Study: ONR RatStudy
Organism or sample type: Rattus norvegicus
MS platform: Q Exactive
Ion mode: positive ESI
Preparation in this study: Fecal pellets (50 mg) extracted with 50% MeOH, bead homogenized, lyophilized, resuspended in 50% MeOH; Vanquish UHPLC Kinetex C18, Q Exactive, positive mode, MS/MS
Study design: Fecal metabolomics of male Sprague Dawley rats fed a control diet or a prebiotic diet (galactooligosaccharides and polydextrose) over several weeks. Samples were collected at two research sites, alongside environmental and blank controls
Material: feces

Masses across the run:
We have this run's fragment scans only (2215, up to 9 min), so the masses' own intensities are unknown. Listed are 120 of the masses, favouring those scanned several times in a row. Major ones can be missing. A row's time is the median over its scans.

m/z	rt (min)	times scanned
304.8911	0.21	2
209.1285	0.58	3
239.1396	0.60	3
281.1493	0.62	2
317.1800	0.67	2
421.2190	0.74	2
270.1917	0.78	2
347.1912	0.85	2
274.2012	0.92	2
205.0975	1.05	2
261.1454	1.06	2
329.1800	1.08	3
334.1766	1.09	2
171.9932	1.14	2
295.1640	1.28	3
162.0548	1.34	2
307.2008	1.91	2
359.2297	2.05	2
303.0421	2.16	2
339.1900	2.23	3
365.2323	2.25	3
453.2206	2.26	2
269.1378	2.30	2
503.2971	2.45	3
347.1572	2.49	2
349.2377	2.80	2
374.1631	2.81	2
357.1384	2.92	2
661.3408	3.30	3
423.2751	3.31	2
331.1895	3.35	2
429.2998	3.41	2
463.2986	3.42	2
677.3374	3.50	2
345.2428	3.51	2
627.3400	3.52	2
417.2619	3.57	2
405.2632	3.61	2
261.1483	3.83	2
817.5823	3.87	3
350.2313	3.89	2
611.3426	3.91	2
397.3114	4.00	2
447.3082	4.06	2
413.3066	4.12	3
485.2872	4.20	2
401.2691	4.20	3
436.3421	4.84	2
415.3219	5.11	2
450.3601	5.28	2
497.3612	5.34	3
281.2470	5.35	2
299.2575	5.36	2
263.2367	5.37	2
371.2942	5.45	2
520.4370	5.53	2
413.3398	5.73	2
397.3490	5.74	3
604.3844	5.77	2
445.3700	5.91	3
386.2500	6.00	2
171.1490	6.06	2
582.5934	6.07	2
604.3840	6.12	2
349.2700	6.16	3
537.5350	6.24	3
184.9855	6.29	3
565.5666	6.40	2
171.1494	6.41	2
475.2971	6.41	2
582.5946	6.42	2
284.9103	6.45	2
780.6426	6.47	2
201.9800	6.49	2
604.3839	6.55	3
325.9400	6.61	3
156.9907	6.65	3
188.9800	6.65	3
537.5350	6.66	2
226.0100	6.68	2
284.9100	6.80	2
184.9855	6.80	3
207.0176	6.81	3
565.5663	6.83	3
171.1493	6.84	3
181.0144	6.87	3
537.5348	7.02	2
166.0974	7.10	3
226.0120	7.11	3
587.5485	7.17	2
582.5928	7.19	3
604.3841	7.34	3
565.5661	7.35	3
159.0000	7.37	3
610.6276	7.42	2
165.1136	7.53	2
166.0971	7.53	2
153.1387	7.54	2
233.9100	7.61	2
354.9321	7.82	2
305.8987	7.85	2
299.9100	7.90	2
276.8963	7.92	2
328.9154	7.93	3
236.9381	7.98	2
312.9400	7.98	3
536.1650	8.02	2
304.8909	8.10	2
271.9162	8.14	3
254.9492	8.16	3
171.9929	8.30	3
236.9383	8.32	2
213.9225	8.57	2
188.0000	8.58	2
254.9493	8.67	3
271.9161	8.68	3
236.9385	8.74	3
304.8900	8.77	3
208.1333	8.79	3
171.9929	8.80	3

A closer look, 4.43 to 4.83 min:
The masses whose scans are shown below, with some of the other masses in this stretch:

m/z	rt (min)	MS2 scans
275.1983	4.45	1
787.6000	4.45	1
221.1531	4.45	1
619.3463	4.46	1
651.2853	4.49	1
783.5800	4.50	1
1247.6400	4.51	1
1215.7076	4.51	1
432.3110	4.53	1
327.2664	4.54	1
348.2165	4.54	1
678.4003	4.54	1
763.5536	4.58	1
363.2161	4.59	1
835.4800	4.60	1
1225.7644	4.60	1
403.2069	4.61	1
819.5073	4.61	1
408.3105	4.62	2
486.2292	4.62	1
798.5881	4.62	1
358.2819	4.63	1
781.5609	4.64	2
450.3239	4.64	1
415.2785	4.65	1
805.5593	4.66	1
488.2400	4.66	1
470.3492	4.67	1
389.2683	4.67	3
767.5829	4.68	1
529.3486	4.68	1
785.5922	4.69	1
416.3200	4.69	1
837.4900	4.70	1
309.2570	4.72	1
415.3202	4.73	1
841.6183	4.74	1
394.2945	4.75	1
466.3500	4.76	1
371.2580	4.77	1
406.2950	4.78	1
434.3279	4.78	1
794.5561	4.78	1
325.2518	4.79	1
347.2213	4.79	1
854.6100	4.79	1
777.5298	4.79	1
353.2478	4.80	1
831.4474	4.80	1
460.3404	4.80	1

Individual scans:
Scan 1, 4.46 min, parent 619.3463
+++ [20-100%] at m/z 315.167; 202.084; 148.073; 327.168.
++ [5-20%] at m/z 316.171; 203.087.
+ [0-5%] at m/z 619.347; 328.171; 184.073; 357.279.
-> [M+Na]+ of C33H48N4O6, probably Stercobilinogen, CCC1C(=O)NC(Cc2[nH]c(Cc3[nH]c(CC4NC(=O)C(C)C4CC)c(C)c3CCC(=O)O)c(CCC(=O)O)c2C)C1C. Confidence 0.77.
Possible structures for C33H48N4O6 [M+Na]+ (probability): Stercobilinogen, CCC1C(=O)NC(Cc2[nH]c(Cc3[nH]c(CC4NC(=O)C(C)C4CC)c(C)c3CCC(=O)O)c(CCC(=O)O)c2C)C1C: 77%; something else: 23%
Peak formulas, by exact mass: 148.073 C7H11NNaO+; 202.084 C10H13NNaO2+; 619.347 precursor

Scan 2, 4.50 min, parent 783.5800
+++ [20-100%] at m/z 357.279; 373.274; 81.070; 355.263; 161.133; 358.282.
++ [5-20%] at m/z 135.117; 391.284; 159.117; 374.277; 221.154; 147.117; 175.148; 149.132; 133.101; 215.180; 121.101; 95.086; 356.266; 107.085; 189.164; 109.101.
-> Tentative composition C48H79O8+. Confidence 0.58.
Possible structures for C48H78O8 [M+H]+ (probability): CC(CCC(=O)O)C1CCC2C3C(O)CC4CC(OC(=O)CCC(C)C5CCC6C7C(O)CC8CC(O)CCC8(C)C7CC(O)C56C)CCC4(C)C3CCC12C: 8%; CC(CCC(=O)OC1CCC2(C)C(C1)CC(O)C1C2CC(O)C2(C)C(C(C)CCC(=O)O)CCC12)C1CCC2C3CCC4CC(O)CCC4(C)C3CC(O)C12C: 3%; something else: 89%
Peak formulas, by exact mass: 81.070 C6H9+; 95.086 C7H11+; 107.085 C8H11+; 109.101 C8H13+; 133.101 C10H13+; 135.117 C10H15+; 147.117 C11H15+; 149.132 C11H17+; 159.117 C12H15+; 161.133 C12H17+; 175.148 C13H19+; 189.164 C14H21+; 215.180 C16H23+; 221.154 C14H21O2+; 355.263 C24H35O2+; 357.279 C24H37O2+; 373.274 C24H37O3+; 391.284 C24H39O4+

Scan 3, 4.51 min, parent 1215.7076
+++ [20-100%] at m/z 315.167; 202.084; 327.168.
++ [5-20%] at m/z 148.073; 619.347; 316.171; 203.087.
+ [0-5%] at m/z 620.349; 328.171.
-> Comes out with scan 1, and together they fit one molecule, C33H48N4O6, as [M+Na]+ there and [2M+Na]+ here. The ion is then C66H96N8NaO12+.
Peak formulas, by exact mass: 148.073 C7H11NNaO+

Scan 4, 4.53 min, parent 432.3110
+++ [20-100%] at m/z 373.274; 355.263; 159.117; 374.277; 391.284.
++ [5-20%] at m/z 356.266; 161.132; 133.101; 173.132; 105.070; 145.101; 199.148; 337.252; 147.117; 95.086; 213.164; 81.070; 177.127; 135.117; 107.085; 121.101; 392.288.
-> Tentative composition C26H42NO4+. Another ion of the same compound would help confirm this. Confidence 0.87.
Peak formulas, by exact mass: 81.070 C6H9+; 95.086 C7H11+; 105.070 C8H9+; 107.085 C8H11+; 133.101 C10H13+; 135.117 C10H15+; 145.101 C11H13+; 147.117 C11H15+; 159.117 C12H15+; 161.132 C12H17+; 173.132 C13H17+; 177.127 C12H17O+; 199.148 C15H19+; 213.164 C16H21+; 337.252 C24H33O+; 355.263 C24H35O2+ (loss of C2H7NO2); 373.274 C24H37O3+ (loss of C2H5NO); 391.284 C24H39O4+ (loss of C2H3N)

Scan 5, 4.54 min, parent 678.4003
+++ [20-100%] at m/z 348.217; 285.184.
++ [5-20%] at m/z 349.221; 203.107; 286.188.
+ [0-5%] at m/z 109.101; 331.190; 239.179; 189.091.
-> Tentative composition C40H56NO8+. Another ion of the same compound would help confirm this. Confidence 0.51.
Peak formulas, by exact mass: 203.107 C13H15O2+; 285.184 C19H25O2+; 348.217 C20H30NO4+

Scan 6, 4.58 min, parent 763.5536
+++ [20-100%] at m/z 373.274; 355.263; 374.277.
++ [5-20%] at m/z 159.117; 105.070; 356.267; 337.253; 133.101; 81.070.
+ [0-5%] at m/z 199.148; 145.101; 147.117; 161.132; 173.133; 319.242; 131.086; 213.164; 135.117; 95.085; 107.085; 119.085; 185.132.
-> By mass alone: 159.117 C12H15+, 133.101 C10H13+, 105.070 C8H9+, 81.070 C6H9+.

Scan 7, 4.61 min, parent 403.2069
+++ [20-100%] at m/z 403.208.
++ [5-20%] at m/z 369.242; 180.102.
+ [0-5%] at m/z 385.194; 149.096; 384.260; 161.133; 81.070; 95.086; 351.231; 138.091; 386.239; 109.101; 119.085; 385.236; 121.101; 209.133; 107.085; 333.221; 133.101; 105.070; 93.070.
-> Tentative composition C21H32NaO6+.

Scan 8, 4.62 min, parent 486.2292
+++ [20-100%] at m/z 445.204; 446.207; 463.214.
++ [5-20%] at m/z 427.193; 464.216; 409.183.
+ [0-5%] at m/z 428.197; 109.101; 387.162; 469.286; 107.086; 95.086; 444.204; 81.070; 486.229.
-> Ranked ion formulas (unconfirmed): C30H32NO5+, score 0.38.

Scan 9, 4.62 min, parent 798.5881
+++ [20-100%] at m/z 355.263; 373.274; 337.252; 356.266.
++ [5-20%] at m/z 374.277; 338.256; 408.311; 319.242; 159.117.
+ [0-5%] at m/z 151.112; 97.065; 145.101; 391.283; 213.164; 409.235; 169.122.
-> [2M+NH4]+ of C24H38O4; a weak lead is 7alpha-hydroxy-3-oxo-5beta-cholan-24-oate, CC(CCC(=O)O)C1CCC2C3C(O)CC4CC(=O)CCC4(C)C3CCC12C or something close to it. Confidence 0.63. Class: Steroids and steroid derivatives. Another ion of the same compound would help confirm this.
Peak formulas, by exact mass: 151.112 C10H15O+; 159.117 C12H15+; 319.242 C24H31+; 337.252 C24H33O+; 355.263 C24H35O2+; 373.274 C24H37O3+; 408.311 C24H42NO4+

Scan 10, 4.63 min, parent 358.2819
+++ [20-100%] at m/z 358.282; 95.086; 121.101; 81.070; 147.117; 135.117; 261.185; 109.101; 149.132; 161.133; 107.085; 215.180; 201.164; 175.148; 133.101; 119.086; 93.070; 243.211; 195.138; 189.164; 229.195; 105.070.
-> By mass alone: 161.133 C12H17+, 149.132 C11H17+, 147.117 C11H15+, 135.117 C10H15+, 133.101 C10H13+, 119.086 C9H11+, 109.101 C8H13+, 107.085 C8H11+, 105.070 C8H9+, 95.086 C7H11+, 93.070 C7H9+, 81.070 C6H9+.

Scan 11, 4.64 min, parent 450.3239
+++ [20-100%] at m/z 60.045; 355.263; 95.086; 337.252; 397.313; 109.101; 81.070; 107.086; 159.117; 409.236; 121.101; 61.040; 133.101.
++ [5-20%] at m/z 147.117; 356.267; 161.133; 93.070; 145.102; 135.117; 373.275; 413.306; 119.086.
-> The ion is C26H44NO5+. A better scan would help confirm this. Confidence 0.93.
Peak formulas, by exact mass: 81.070 C6H9+; 93.070 C7H9+; 95.086 C7H11+; 107.086 C8H11+; 109.101 C8H13+; 119.086 C9H11+; 133.101 C10H13+; 135.117 C10H15+; 145.102 C11H13+; 147.117 C11H15+; 159.117 C12H15+; 161.133 C12H17+; 337.252 C24H33O+; 355.263 C24H35O2+; 373.275 C24H37O3+ (loss of C2H7NO2)

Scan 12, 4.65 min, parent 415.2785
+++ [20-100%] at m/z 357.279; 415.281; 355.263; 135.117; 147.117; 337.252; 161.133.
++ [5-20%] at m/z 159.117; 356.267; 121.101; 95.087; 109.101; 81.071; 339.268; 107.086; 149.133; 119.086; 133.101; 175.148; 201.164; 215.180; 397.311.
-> [M+Na]+ of C24H40O4; probably ChenoDeoxyCholic acid, CC(CCC(=O)O)C1CCC2C3C(O)CC4CC(O)CCC4(C)C3CCC12C or a near isomer. Confidence 0.84. Class: Steroids and steroid derivatives.
Peak formulas, by exact mass: 107.086 C8H11+; 109.101 C8H13+; 119.086 C9H11+; 133.101 C10H13+; 135.117 C10H15+; 147.117 C11H15+; 149.133 C11H17+; 159.117 C12H15+; 161.133 C12H17+; 175.148 C13H19+; 201.164 C15H21+; 215.180 C16H23+; 355.263 C24H35O2+; 357.279 C24H37O2+; 415.281 precursor

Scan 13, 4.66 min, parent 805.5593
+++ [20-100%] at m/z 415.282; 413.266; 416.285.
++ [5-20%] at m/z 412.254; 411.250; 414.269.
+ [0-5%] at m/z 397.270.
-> Tentative composition C48H78NaO8+. Confidence 0.64. Class: Steroids and steroid derivatives.
Possible structures for C48H78O8 [M+Na]+ (probability): CC(CCC(=O)OC1CCC2(C)C(C1)CC(O)C1C2CC(O)C2(C)C(C(C)CCC(=O)O)CCC12)C1CCC2C3CCC4CC(O)CCC4(C)C3CC(O)C12C: 13%; CC(CCC(=O)OC1CCC2(C)C(C1)CC(O)C1C2CC(O)C2(C)C(C(C)CCC(=O)O)CCC12)C1CCC2C3C(O)CC4CC(O)CCC4(C)C3CCC12C: 11%; something else: 76%

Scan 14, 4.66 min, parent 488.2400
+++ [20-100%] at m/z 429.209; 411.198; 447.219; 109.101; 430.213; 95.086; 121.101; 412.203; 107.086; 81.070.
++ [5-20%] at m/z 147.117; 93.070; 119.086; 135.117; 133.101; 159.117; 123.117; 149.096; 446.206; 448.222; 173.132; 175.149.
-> By mass alone: 173.132 C13H17+, 159.117 C12H15+, 147.117 C11H15+, 135.117 C10H15+, 133.101 C10H13+, 123.117 C9H15+, 119.086 C9H11+, 109.101 C8H13+, 107.086 C8H11+, 95.086 C7H11+, 93.070 C7H9+, 81.070 C6H9+.

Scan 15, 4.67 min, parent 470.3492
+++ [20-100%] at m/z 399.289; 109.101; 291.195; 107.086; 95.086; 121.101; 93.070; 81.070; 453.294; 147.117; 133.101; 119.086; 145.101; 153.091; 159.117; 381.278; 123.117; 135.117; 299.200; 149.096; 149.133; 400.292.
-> Likely formula C26H44O6 ([M+NH4]+, ion C26H48NO6+). Confidence 0.92.
Peak formulas, by exact mass: 81.070 C6H9+; 93.070 C7H9+; 95.086 C7H11+; 107.086 C8H11+; 109.101 C8H13+; 119.086 C9H11+; 123.117 C9H15+; 133.101 C10H13+; 135.117 C10H15+; 145.101 C11H13+; 147.117 C11H15+; 149.096 C10H13O+; 149.133 C11H17+; 153.091 C9H13O2+; 159.117 C12H15+; 381.278 C26H37O2+; 399.289 C26H39O3+

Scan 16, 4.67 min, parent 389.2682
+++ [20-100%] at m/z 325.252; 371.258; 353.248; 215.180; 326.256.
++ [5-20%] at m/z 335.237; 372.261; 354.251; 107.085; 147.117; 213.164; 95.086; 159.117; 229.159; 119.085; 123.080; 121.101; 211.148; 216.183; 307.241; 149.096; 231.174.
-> [M+H]+ of C24H36O4; a weak lead is 3,12-Diketocholanic acid, CC(CCC(=O)O)C1CCC2C3CCC4CC(=O)CCC4(C)C3CC(=O)C12C or something close to it. Confidence 0.52. Class: Steroids and steroid derivatives.
Possible structures for C24H36O4 [M+H]+ (probability): 3,12-Diketocholanic acid, CC(CCC(=O)O)C1CCC2C3CCC4CC(=O)CCC4(C)C3CC(=O)C12C: 40%; 7,12-Dioxo-5beta-cholan-24-oic acid, CC(CCC(=O)O)C1CCC2C3C(=O)CC4CCCCC4(C)C3CC(=O)C12C: 4%; something else: 56%
Peak formulas, by exact mass: 95.086 C7H11+; 107.085 C8H11+; 119.085 C9H11+; 123.080 C8H11O+; 147.117 C11H15+; 149.096 C10H13O+; 159.117 C12H15+; 211.148 C16H19+ (loss of C8H18O4); 213.164 C16H21+ (loss of C8H16O4); 215.180 C16H23+ (loss of C8H14O4); 229.159 C16H21O+ (loss of C8H16O3); 231.174 C16H23O+ (loss of C8H14O3); 307.241 C23H31+; 325.252 C23H33O+ (loss of CH2O2 + H2O); 335.237 C24H31O+ (loss of 3 H2O); 353.248 C24H33O2+ (loss of 2 H2O); 371.258 C24H35O3+ (loss of H2O)

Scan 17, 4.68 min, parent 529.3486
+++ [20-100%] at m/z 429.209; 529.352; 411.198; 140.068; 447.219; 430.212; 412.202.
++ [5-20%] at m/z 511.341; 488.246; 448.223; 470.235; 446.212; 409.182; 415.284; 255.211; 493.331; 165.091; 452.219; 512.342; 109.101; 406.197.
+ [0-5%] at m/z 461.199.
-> Tentative composition C30H50NaO6+. A better scan would help confirm this. Some main peaks are unassigned, so the spectrum may be mixed.

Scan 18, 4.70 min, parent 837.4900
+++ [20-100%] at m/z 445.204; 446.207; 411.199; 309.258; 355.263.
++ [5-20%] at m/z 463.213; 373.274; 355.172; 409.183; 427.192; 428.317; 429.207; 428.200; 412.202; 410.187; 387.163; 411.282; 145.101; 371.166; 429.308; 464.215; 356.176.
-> By mass alone: 145.101 C11H13+.

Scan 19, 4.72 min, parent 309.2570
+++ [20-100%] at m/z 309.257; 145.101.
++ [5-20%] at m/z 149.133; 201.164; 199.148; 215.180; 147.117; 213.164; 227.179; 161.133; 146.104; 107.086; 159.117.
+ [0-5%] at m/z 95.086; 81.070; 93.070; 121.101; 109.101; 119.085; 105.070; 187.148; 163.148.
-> Tentative composition C23H33+. May be an in-source fragment. Confidence 0.87.
Peak formulas, by exact mass: 81.070 C6H9+; 93.070 C7H9+; 95.086 C7H11+; 105.070 C8H9+; 107.086 C8H11+; 109.101 C8H13+; 119.085 C9H11+ (loss of C14H22); 145.101 C11H13+ (loss of C12H20); 147.117 C11H15+ (loss of C12H18); 149.133 C11H17+ (loss of C12H16); 159.117 C12H15+ (loss of C11H18); 161.133 C12H17+ (loss of C11H16); 163.148 C12H19+ (loss of C11H14); 187.148 C14H19+ (loss of C9H14); 199.148 C15H19+ (loss of C8H14); 201.164 C15H21+ (loss of C8H12); 213.164 C16H21+ (loss of C7H12); 215.180 C16H23+ (loss of C7H10); 227.179 C17H23+ (loss of C6H10); 309.257 precursor

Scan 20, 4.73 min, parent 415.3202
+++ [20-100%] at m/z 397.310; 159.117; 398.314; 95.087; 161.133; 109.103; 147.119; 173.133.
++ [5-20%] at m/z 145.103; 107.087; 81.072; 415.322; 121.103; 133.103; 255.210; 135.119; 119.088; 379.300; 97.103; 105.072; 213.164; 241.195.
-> The ion is C27H43O3+. Confidence 0.97. Class: Steroids and steroid derivatives. A better scan would help confirm this.
Possible structures for C27H46O5 [M+H-2H2O]+ (probability): CC(C)OC(=O)CCC(C)C1CCC2C3C(O)C(O)C4CC(O)CCC4(C)C3CCC12C: 12%; CC(C)OC(=O)CCC(C)C1CCC2C3C(O)CC4CC(O)CCC4(C)C3CC(O)C12C: 3%; something else: 85%
Peak formulas, by exact mass: 159.117 C12H15+; 161.133 C12H17+; 173.133 C13H17+; 213.164 C16H21+; 241.195 C18H25+ (loss of C9H18O3); 255.210 C19H27+ (loss of C8H16O3); 379.300 C27H39O+ (loss of 2 H2O); 397.310 C27H41O2+ (loss of H2O); 415.322 precursor

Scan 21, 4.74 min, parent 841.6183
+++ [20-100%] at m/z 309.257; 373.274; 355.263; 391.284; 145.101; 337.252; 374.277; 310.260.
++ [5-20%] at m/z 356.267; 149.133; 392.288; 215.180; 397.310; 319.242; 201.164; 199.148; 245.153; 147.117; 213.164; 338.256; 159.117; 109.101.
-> By mass alone: 159.117 C12H15+, 149.133 C11H17+, 147.117 C11H15+, 145.101 C11H13+, 109.101 C8H13+.

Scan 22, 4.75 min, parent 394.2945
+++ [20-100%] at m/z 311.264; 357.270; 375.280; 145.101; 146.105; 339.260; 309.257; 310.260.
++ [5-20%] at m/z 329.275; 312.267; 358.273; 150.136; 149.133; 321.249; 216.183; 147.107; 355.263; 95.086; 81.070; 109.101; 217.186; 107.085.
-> By mass alone: 149.133 C11H17+, 145.101 C11H13+, 109.101 C8H13+, 107.085 C8H11+, 95.086 C7H11+, 81.070 C6H9+.

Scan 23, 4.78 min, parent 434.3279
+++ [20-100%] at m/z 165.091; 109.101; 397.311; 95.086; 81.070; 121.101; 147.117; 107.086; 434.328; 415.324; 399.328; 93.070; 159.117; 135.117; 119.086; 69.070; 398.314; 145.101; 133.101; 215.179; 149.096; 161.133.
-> Tentative composition C26H44NO4+. Confidence 0.78.
Peak formulas, by exact mass: 69.070 C5H9+; 81.070 C6H9+; 93.070 C7H9+; 95.086 C7H11+; 107.086 C8H11+; 109.101 C8H13+; 119.086 C9H11+; 133.101 C10H13+; 135.117 C10H15+; 145.101 C11H13+; 147.117 C11H15+; 149.096 C10H13O+; 159.117 C12H15+; 161.133 C12H17+; 165.091 C10H13O2+; 215.179 C16H23+; 434.328 precursor

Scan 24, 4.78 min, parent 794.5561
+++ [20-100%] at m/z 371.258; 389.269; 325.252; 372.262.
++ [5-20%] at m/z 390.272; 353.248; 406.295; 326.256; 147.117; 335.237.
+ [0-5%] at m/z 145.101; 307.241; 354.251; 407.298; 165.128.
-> [2M+NH4]+ of C24H36O4; best candidate, uncertain: 3,12-Diketocholanic acid, CC(CCC(=O)O)C1CCC2C3CCC4CC(=O)CCC4(C)C3CC(=O)C12C. Confidence 0.59. Class: Steroids and steroid derivatives. Another ion of the same compound would help confirm this.
Peak formulas, by exact mass: 147.117 C11H15+; 325.252 C23H33O+; 335.237 C24H31O+; 353.248 C24H33O2+; 371.258 C24H35O3+; 389.269 C24H37O4+; 406.295 C24H40NO4+

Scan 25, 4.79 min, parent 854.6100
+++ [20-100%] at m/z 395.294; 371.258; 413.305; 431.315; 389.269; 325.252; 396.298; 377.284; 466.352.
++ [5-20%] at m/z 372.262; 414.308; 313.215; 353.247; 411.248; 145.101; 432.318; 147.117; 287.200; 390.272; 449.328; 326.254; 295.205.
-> By mass alone: 147.117 C11H15+, 145.101 C11H13+.

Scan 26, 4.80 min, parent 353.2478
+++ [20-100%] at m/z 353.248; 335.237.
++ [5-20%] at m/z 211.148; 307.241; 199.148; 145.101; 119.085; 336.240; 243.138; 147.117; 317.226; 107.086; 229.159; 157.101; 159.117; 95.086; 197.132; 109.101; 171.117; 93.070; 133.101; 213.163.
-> The ion is C24H33O2+. Confidence 1.00. Class: Steroids and steroid derivatives.
Peak formulas, by exact mass: 93.070 C7H9+; 95.086 C7H11+; 107.086 C8H11+; 109.101 C8H13+; 119.085 C9H11+; 133.101 C10H13+; 145.101 C11H13+; 147.117 C11H15+; 157.101 C12H13+ (loss of C12H20O2); 159.117 C12H15+ (loss of C12H18O2); 171.117 C13H15+ (loss of C11H18O2); 197.132 C15H17+ (loss of C9H16O2); 199.148 C15H19+ (loss of C9H14O2); 211.148 C16H19+ (loss of C8H14O2); 213.163 C16H21+ (loss of C8H12O2); 229.159 C16H21O+ (loss of C8H12O); 243.138 C16H19O2+ (loss of C8H14); 307.241 C23H31+ (loss of CH2O2); 317.226 C24H29+ (loss of 2 H2O); 335.237 C24H31O+ (loss of H2O); 353.248 precursor

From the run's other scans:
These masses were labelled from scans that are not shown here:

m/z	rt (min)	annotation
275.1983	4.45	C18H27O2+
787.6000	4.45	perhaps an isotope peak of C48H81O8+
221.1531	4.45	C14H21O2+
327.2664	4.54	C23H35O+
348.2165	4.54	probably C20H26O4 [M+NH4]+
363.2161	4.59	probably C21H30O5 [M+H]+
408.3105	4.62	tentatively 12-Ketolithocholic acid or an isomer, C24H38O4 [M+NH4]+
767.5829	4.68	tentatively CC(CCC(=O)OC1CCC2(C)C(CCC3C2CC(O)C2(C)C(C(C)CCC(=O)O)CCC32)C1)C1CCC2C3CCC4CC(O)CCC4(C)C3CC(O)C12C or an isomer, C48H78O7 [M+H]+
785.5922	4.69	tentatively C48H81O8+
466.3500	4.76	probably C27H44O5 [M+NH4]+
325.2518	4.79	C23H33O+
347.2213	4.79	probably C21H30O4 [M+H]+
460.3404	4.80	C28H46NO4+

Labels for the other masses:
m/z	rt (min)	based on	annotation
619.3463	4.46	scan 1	likely Stercobilinogen, C33H48N4O6 [M+Na]+
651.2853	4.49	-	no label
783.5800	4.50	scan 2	tentatively C48H79O8+
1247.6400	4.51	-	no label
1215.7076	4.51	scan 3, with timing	probably [2M+Na]+ of the molecule that gives 619.3463 (likely Stercobilinogen)
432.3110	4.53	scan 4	tentatively C26H42NO4+
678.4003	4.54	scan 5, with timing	probably [2M+NH4]+ of the molecule that gives 348.2165 (C20H26O4)
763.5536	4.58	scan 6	no label
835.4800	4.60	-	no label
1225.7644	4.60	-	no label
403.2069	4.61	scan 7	tentatively C21H32NaO6+
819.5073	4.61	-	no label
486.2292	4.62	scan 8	no label
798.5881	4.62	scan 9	tentatively 7alpha-hydroxy-3-oxo-5beta-cholan-24-oate or an isomer, C24H38O4 [2M+NH4]+
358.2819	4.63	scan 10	no label
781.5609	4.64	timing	probably [2M+H]+ of the molecule that gives 408.3105 (tentatively 12-Ketolithocholic acid or an isomer)
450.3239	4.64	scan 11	probably C26H44NO5+
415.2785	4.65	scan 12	likely ChenoDeoxyCholic acid or an isomer, C24H40O4 [M+Na]+
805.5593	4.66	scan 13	tentatively C48H78NaO8+
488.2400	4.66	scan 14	no label
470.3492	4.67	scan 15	probably C26H44O6 [M+NH4]+
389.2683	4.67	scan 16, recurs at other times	tentatively 3,12-Diketocholanic acid or an isomer, C24H36O4 [M+H]+ (perhaps background, or a peak's tail)
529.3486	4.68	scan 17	tentatively C30H50NaO6+ (the spectrum may be mixed)
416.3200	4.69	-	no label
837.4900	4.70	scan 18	no label
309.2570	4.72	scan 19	tentatively C23H33+
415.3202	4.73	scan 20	probably C27H43O3+
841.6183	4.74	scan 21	no label
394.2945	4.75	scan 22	no label
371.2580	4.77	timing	probably [M+H-H2O]+ of the molecule that gives 794.5561 (tentatively 3,12-Diketocholanic acid)
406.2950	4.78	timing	probably [M+NH4]+ of the molecule that gives 794.5561 (tentatively 3,12-Diketocholanic acid)
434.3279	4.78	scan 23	tentatively C26H44NO4+
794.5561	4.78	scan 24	tentatively 3,12-Diketocholanic acid, C24H36O4 [2M+NH4]+
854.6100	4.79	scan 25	no label
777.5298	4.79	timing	probably [2M+H]+ of the molecule that gives 794.5561 (tentatively 3,12-Diketocholanic acid)
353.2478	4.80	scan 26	C24H33O2+
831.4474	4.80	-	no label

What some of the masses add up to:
- At 4.46 min, 2 masses probably come from one molecule, likely Stercobilinogen (C33H48N4O6): 619.3463 [M+Na]+ and 1215.7076 [2M+Na]+.
- At 4.54 min, 2 masses probably come from one molecule, C20H26O4: 348.2165 [M+NH4]+ and 678.4003 [2M+NH4]+.
- At 4.62 min, 2 masses probably come from one molecule, tentatively 12-Ketolithocholic acid or an isomer (C24H38O4): 408.3105 [M+NH4]+ and 781.5609 [2M+H]+.
- At 4.78 min, 4 masses probably come from one molecule, tentatively 3,12-Diketocholanic acid (C24H36O4): 794.5561 [2M+NH4]+, 406.2950 [M+NH4]+, 371.2580 [M+H-H2O]+ and 777.5298 [2M+H]+.